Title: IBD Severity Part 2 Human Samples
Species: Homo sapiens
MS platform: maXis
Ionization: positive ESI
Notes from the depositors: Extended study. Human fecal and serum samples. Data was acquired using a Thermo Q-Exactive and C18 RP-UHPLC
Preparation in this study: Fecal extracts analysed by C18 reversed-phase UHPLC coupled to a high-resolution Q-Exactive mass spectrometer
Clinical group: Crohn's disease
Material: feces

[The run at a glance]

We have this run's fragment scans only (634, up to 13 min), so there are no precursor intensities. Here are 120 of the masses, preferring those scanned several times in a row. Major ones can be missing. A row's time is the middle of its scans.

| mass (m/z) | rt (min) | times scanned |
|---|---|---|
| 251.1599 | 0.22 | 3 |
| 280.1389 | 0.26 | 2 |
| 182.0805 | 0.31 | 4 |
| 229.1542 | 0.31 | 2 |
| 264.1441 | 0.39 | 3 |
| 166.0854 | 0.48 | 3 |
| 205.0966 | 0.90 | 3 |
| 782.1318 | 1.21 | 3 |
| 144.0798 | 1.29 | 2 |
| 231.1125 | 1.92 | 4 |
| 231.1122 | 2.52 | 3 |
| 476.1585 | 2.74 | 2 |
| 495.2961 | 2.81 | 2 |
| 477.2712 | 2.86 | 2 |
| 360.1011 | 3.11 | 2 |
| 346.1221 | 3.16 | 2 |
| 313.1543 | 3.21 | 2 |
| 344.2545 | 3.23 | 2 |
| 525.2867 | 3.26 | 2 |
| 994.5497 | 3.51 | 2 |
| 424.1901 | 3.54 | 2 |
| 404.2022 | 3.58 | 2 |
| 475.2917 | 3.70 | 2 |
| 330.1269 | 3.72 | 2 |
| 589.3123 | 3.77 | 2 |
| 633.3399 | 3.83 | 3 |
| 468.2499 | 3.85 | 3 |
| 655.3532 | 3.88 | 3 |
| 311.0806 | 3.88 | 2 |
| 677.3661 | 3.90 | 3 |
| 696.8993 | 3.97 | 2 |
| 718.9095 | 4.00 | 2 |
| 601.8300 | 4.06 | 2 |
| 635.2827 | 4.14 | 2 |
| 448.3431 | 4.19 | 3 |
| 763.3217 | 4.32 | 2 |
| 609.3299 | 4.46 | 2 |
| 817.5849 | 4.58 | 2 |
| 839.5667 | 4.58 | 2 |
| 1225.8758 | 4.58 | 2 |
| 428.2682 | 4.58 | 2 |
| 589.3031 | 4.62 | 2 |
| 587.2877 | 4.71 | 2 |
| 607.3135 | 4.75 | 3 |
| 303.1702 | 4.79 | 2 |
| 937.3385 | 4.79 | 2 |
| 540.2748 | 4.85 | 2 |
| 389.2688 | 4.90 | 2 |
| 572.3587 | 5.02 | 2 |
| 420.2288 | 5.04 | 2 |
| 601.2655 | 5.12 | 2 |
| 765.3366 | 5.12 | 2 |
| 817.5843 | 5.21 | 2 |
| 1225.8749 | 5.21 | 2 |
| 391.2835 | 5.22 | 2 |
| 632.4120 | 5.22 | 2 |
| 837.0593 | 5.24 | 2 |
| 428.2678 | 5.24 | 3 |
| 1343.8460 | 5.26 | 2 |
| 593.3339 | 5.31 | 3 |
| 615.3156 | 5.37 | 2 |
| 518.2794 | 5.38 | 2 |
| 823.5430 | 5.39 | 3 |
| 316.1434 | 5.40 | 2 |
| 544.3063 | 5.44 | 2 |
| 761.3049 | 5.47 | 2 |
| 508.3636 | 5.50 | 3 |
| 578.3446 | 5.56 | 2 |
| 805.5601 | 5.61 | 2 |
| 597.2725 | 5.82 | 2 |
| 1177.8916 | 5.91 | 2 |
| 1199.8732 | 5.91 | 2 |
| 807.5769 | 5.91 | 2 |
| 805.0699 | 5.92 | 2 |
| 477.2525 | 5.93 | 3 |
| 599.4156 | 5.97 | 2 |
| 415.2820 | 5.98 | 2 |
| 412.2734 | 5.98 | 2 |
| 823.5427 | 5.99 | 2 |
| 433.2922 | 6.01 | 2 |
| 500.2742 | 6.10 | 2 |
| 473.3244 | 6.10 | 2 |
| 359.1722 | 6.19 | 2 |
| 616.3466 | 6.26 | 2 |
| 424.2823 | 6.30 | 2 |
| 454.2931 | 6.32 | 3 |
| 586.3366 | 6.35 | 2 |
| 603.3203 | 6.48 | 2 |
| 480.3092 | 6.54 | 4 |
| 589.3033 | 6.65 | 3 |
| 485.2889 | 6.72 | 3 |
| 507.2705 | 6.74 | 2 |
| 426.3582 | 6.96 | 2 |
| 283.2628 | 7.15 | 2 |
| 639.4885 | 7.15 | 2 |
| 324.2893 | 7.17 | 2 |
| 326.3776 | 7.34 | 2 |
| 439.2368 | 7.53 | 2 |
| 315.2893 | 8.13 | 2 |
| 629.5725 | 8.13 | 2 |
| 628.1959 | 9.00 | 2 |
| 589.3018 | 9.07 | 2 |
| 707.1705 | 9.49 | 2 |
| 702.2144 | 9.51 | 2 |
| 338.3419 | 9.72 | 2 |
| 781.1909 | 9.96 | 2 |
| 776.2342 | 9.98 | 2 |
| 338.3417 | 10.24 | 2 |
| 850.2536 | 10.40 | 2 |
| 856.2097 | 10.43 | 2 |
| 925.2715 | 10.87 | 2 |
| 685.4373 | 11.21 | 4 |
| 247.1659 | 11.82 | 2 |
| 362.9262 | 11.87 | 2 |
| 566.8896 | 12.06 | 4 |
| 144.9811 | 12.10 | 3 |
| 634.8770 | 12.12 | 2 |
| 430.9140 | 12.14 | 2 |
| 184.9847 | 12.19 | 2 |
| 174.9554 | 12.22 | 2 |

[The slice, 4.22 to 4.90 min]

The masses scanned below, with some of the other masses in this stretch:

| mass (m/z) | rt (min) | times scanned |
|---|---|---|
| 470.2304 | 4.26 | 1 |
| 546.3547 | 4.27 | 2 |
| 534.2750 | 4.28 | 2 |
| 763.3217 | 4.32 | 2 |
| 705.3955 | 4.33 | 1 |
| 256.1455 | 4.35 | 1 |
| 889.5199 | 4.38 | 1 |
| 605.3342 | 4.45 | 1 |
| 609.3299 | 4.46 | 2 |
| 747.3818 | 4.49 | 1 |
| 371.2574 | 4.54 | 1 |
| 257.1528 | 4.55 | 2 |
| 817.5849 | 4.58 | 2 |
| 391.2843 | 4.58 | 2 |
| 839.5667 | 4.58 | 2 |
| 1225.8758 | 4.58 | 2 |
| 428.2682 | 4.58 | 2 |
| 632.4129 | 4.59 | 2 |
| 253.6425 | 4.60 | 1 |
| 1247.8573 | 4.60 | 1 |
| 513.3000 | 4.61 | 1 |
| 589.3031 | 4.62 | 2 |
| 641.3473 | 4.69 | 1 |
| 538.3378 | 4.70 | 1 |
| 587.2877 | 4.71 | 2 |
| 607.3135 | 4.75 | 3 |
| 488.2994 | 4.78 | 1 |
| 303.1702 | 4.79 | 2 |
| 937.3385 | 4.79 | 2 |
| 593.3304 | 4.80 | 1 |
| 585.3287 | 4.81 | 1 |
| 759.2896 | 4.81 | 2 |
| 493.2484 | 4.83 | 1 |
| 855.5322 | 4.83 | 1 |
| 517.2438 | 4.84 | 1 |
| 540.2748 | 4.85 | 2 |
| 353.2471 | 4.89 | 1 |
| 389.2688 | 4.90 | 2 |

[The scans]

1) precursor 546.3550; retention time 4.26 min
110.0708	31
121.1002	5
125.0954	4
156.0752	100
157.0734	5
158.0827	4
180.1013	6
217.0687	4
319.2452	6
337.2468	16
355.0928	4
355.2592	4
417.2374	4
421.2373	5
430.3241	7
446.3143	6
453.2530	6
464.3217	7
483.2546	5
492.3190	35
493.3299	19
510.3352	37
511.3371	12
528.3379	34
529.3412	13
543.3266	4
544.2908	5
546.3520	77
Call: Losses from the precursor: H2O to 528.3379, 3 H2O to 492.3190. Assigned product ions: 528.3379 C30H46N3O5+, 492.3190 C30H42N3O3+, 156.0752 C6H10N3O2+. [M+H]+ of C30H47N3O6; best candidate, uncertain: His-CA, CC(CCC(=O)NC(Cc1cnc[nH]1)C(=O)O)C1CCC2C3C(O)CC4CC(O)CCC4(C)C3CC(O)C12C. Likely class: Steroids and steroid derivatives.
Structure candidates for C30H47N3O6 [M+H]+, most likely first:
  His-CA, CC(CCC(=O)NC(Cc1cnc[nH]1)C(=O)O)C1CCC2C3C(O)CC4CC(O)CCC4(C)C3CC(O)C12C (0.50)
  other (0.50)

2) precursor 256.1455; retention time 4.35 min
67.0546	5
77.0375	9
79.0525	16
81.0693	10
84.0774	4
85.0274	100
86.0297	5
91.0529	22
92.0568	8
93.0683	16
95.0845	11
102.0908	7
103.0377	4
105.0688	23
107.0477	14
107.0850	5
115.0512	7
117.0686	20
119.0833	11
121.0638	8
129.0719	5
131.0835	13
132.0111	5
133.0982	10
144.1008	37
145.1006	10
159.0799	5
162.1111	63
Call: Fragments with one fitting formula: 145.1006 C11H13+, 105.0688 C8H9+, 95.0845 C7H11+, 81.0693 C6H9+.

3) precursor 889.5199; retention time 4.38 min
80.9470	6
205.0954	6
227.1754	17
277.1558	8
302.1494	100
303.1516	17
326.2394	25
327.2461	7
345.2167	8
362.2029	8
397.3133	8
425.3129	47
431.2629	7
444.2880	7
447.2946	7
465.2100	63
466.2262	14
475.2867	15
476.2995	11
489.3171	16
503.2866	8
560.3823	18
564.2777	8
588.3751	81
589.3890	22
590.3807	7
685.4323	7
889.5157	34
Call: Peaks explained: 397.3133 C21H41N4O3+, 277.1558 C20H21O+, 227.1754 C12H23N2O2+, 205.0954 C11H13N2O2+. Tentatively CC(C)CC(N)C(=O)NC(CC(C)C)C(=O)NC(C(=O)NC(C(=O)NC(Cc1ccc(O)cc1)C(=O)N1CCCC1C(=O)NC(Cc1c[nH]c2ccccc12)C(=O)O)C(C)C)C(C)C or a related isomer (C47H68N8O9, [M+H]+). Likely class: Polypeptides.

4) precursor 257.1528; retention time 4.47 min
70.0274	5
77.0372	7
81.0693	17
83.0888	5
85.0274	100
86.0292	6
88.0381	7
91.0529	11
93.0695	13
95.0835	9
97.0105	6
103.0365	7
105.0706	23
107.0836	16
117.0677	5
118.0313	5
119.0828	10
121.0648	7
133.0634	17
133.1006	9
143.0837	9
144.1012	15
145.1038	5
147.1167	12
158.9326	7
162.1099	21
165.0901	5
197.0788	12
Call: Fragments with one fitting formula: 147.1167 C11H15+, 133.1006 C10H13+, 93.0695 C7H9+, 85.0274 C4H5O2+, 81.0693 C6H9+.

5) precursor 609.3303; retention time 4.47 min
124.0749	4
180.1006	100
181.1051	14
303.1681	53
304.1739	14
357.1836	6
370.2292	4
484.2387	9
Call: Assigned ions: 303.1681 C17H23N2O3+, 180.1006 C10H14NO2+. Ion C33H45N4O7+, likely [M+H]+ of C33H44N4O7; structure open. Likely class: Tetrapyrroles and derivatives.

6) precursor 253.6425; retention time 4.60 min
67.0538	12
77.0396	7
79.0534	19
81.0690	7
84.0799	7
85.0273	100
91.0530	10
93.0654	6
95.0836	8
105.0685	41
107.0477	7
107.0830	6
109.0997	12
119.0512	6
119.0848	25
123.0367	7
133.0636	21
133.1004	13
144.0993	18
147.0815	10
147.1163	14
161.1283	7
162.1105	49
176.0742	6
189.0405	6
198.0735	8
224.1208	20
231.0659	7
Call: Not annotated.

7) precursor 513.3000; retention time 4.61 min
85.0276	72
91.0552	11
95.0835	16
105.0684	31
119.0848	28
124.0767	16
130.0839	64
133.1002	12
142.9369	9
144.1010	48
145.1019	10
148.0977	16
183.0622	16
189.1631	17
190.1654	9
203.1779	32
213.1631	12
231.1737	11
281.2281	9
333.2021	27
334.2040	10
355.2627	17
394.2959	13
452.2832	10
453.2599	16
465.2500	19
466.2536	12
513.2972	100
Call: Peaks explained: 144.1010 C7H14NO2+, 130.0839 C6H12NO2+, 85.0276 C4H5O2+. Tentative composition C26H45N2O6S+.
Structure candidates for C26H44N2O6S [M+H]+, most likely first:
  CCCCCCCC=CC=CC=CC(CC(=O)OC(CC(=O)[O-])C[N+](C)(C)C)SCC(N)C(=O)O (in silico) (0.15)
  other (0.85)

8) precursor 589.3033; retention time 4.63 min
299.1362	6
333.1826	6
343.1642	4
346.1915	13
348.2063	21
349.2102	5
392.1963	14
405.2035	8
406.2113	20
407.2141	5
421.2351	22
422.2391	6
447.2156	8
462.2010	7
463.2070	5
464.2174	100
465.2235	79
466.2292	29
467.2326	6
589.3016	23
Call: Fragment formulas: 465.2235 C28H33O6+, 405.2035 C26H29O4+, 348.2063 C22H26N3O+, 346.1915 C15H28N3O6+, 333.1826 C23H25O2+, 299.1362 C17H19N2O3+. Ion C33H41N4O6+, likely [M+H]+ of C33H40N4O6; structure open. Likely class: Tetrapyrroles and derivatives.
Structure candidates for C33H40N4O6 [M+H]+, most likely first:
  CC=C1C(=CC2=NC(=Cc3[nH]c(CC4NC(=O)C(CC)=C4C)c(C)c3CCC(=O)O)C(CCC(=O)O)=C2C)NC(=O)C1C (in silico) (0.13)
  other (0.87)

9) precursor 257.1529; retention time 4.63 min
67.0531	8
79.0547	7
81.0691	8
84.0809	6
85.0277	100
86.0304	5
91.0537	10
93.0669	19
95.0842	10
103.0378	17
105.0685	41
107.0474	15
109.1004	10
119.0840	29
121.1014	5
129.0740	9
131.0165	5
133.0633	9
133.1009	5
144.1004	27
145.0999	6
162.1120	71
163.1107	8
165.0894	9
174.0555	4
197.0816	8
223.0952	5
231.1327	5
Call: Fragments with one fitting formula: 109.1004 C8H13+, 91.0537 C7H7+, 85.0277 C4H5O2+, 81.0691 C6H9+, 79.0547 C6H7+.

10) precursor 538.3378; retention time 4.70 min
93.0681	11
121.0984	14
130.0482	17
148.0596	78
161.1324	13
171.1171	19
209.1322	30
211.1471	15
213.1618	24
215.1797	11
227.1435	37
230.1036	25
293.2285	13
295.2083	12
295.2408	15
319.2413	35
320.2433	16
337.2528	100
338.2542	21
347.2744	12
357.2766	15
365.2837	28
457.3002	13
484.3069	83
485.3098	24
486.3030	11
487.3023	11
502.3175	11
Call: [M+H]+ of C29H47NO8; best candidate, uncertain: Glu-CA, CC(CCC(=O)NC(CCC(=O)O)C(=O)O)C1CCC2C3C(O)CC4CC(O)CCC4(C)C3CC(O)C12C. Likely class: Steroids and steroid derivatives.
Structure candidates for C29H47NO8 [M+H]+, most likely first:
  Glu-CA, CC(CCC(=O)NC(CCC(=O)O)C(=O)O)C1CCC2C3C(O)CC4CC(O)CCC4(C)C3CC(O)C12C (0.55)
  other (0.45)

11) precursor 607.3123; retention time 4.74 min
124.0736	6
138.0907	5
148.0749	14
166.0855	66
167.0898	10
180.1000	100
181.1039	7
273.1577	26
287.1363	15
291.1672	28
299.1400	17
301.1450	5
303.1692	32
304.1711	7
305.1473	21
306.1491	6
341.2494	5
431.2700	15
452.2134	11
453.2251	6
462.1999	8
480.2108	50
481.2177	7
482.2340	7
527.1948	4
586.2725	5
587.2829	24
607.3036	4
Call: Ion C33H43N4O7+, likely [M+H]+ of C33H42N4O7; structure open. A better scan would help confirm this.

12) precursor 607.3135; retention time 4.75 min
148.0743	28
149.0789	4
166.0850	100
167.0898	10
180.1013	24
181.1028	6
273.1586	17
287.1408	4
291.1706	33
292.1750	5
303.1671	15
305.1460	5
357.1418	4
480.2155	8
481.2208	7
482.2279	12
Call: Fragments: 291.1706 C21H23O+, 180.1013 C10H14NO2+, 166.0850 C9H12NO2+, 148.0743 C9H10NO+. Ion C33H43N4O7+, likely [M+H]+ of C33H42N4O7; structure open. Likely class: Tetrapyrroles and derivatives.

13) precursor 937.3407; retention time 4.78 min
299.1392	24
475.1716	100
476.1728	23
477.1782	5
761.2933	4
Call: Tentatively Bilirubin diglucuronide, C=CC1=C(C)C(=Cc2[nH]c(Cc3[nH]c(C=C4NC(=O)C(C)=C4C=C)c(C)c3CCC(=O)OC3OC(C(=O)O)C(O)C(O)C3O)c(CCC(=O)OC3OC(C(=O)O)C(O)C(O)C3O)c2C)NC1=O or a related isomer (C45H52N4O18, [M+H]+).
Structure candidates for C45H52N4O18 [M+H]+, most likely first:
  Bilirubin diglucuronide, C=CC1=C(C)C(=Cc2[nH]c(Cc3[nH]c(C=C4NC(=O)C(C)=C4C=C)c(C)c3CCC(=O)OC3OC(C(=O)O)C(O)C(O)C3O)c(CCC(=O)OC3OC(C(=O)O)C(O)C(O)C3O)c2C)NC1=O (0.30)
  C=CC1=C(C)C(OC(=O)C2OC(O)C(O)C(O)C2O)=NC1=Cc1[nH]c(Cc2[nH]c(C=C3N=C(OC(=O)C4OC(O)C(O)C(O)C4O)C(C=C)=C3C)c(C)c2CCC(=O)O)c(CCC(=O)O)c1C (0.04)
  other (0.66)

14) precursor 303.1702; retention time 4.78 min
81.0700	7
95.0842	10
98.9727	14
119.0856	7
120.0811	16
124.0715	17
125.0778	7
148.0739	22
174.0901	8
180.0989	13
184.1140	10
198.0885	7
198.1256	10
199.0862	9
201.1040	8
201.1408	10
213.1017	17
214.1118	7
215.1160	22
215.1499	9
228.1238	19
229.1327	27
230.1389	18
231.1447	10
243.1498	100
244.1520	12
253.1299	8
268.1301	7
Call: Ion formula C17H23N2O3+; adduct and structure open.

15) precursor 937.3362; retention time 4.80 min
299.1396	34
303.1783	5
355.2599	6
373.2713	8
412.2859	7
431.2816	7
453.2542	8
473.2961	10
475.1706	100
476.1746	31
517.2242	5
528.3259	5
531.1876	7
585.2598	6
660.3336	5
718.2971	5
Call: Tentative composition C45H53N4O18+.
Structure candidates for C45H52N4O18 [M+H]+, most likely first:
  Bilirubin diglucuronide, C=CC1=C(C)C(=Cc2[nH]c(Cc3[nH]c(C=C4NC(=O)C(C)=C4C=C)c(C)c3CCC(=O)OC3OC(C(=O)O)C(O)C(O)C3O)c(CCC(=O)OC3OC(C(=O)O)C(O)C(O)C3O)c2C)NC1=O (0.21)
  other (0.79)

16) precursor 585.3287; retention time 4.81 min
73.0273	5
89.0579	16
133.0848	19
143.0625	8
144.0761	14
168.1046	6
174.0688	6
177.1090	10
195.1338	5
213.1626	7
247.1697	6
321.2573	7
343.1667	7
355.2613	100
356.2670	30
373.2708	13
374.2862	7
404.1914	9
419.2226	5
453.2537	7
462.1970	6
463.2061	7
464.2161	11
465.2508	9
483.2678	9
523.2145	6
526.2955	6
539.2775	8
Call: Tentatively Cholic acid glucuronide, CC(CCC(=O)O)C1CCC2C3C(O)CC4CC(OC5OC(C(=O)O)C(O)C(O)C5O)CCC4(C)C3CC(O)C12C or a related isomer (C30H48O11, [M+H]+). Likely class: Steroids and steroid derivatives.
Structure candidates for C30H48O11 [M+H]+, most likely first:
  Cholic acid glucuronide, CC(CCC(=O)O)C1CCC2C3C(O)CC4CC(OC5OC(C(=O)O)C(O)C(O)C5O)CCC4(C)C3CC(O)C12C (0.24)
  hyocholate 6-O-(beta-glucuronate), CC(CCC(=O)O)C1CCC2C3C(O)C(OC4OC(C(=O)O)C(O)C(O)C4O)C4CC(O)CCC4(C)C3CCC12C (0.05)
  other (0.71)

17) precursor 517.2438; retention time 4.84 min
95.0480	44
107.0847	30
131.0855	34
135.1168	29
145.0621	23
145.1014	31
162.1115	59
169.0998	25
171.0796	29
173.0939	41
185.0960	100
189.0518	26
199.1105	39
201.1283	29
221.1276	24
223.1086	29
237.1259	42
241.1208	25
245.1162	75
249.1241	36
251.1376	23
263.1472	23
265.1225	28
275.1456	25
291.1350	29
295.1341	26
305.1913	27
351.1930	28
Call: Tentative composition C28H37O9+.

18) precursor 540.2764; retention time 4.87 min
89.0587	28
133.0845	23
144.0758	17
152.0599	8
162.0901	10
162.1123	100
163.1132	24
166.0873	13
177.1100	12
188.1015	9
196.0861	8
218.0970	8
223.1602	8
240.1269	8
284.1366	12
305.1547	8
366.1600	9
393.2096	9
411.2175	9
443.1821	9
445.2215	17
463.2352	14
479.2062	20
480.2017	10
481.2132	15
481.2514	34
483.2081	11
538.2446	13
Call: Tentative composition C26H42N3O7S+. This spectrum alone may not be enough to confirm it.

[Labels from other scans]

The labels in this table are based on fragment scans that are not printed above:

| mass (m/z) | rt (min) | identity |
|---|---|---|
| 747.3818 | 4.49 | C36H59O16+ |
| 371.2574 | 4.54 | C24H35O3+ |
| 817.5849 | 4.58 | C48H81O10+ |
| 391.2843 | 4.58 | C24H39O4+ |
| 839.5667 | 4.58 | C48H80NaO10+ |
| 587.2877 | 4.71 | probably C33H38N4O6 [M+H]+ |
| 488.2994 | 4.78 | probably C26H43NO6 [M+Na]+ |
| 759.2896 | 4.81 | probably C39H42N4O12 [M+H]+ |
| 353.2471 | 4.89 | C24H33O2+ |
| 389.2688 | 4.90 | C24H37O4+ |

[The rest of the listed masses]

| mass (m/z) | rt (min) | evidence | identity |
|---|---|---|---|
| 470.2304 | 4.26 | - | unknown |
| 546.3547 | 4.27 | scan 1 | tentatively His-CA, C30H47N3O6 [M+H]+ |
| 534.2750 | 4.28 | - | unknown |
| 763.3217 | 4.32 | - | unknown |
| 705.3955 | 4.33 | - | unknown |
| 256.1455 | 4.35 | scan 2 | unknown |
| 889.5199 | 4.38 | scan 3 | tentatively CC(C)CC(N)C(=O)NC(CC(C)C)C(=O)NC(C(=O)NC(C(=O)NC(Cc1ccc(O)cc1)C(=O)N1CCCC1C(=O)NC(Cc1c[nH]c2ccccc12)C(=O)O)C(C)C)C(C)C or an isomer, C47H68N8O9 [M+H]+ |
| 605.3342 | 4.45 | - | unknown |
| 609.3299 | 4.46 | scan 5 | probably C33H44N4O7 [M+H]+ |
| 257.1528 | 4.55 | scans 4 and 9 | unknown |
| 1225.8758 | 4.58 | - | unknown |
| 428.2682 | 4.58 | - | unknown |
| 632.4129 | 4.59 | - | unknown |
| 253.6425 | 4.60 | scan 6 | unknown |
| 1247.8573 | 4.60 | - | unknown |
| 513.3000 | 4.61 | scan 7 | tentatively C26H45N2O6S+ |
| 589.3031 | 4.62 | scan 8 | probably C33H40N4O6 [M+H]+ |
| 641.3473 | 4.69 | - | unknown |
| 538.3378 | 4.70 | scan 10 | tentatively Glu-CA, C29H47NO8 [M+H]+ |
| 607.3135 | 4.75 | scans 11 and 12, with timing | probably C33H42N4O7 [M+H]+, though it may just be [M+Na]+ of the molecule that gives 585.3287 (tentatively Cholic acid glucuronide or an isomer) |
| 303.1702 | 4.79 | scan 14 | probably C17H23N2O3+ |
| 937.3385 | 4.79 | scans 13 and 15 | tentatively Bilirubin diglucuronide or an isomer, C45H52N4O18 [M+H]+ |
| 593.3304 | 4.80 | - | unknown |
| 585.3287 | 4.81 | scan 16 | tentatively Cholic acid glucuronide or an isomer, C30H48O11 [M+H]+ |
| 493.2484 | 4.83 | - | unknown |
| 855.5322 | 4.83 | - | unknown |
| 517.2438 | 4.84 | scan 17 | tentatively C28H37O9+ |
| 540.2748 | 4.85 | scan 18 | tentatively C26H42N3O7S+ |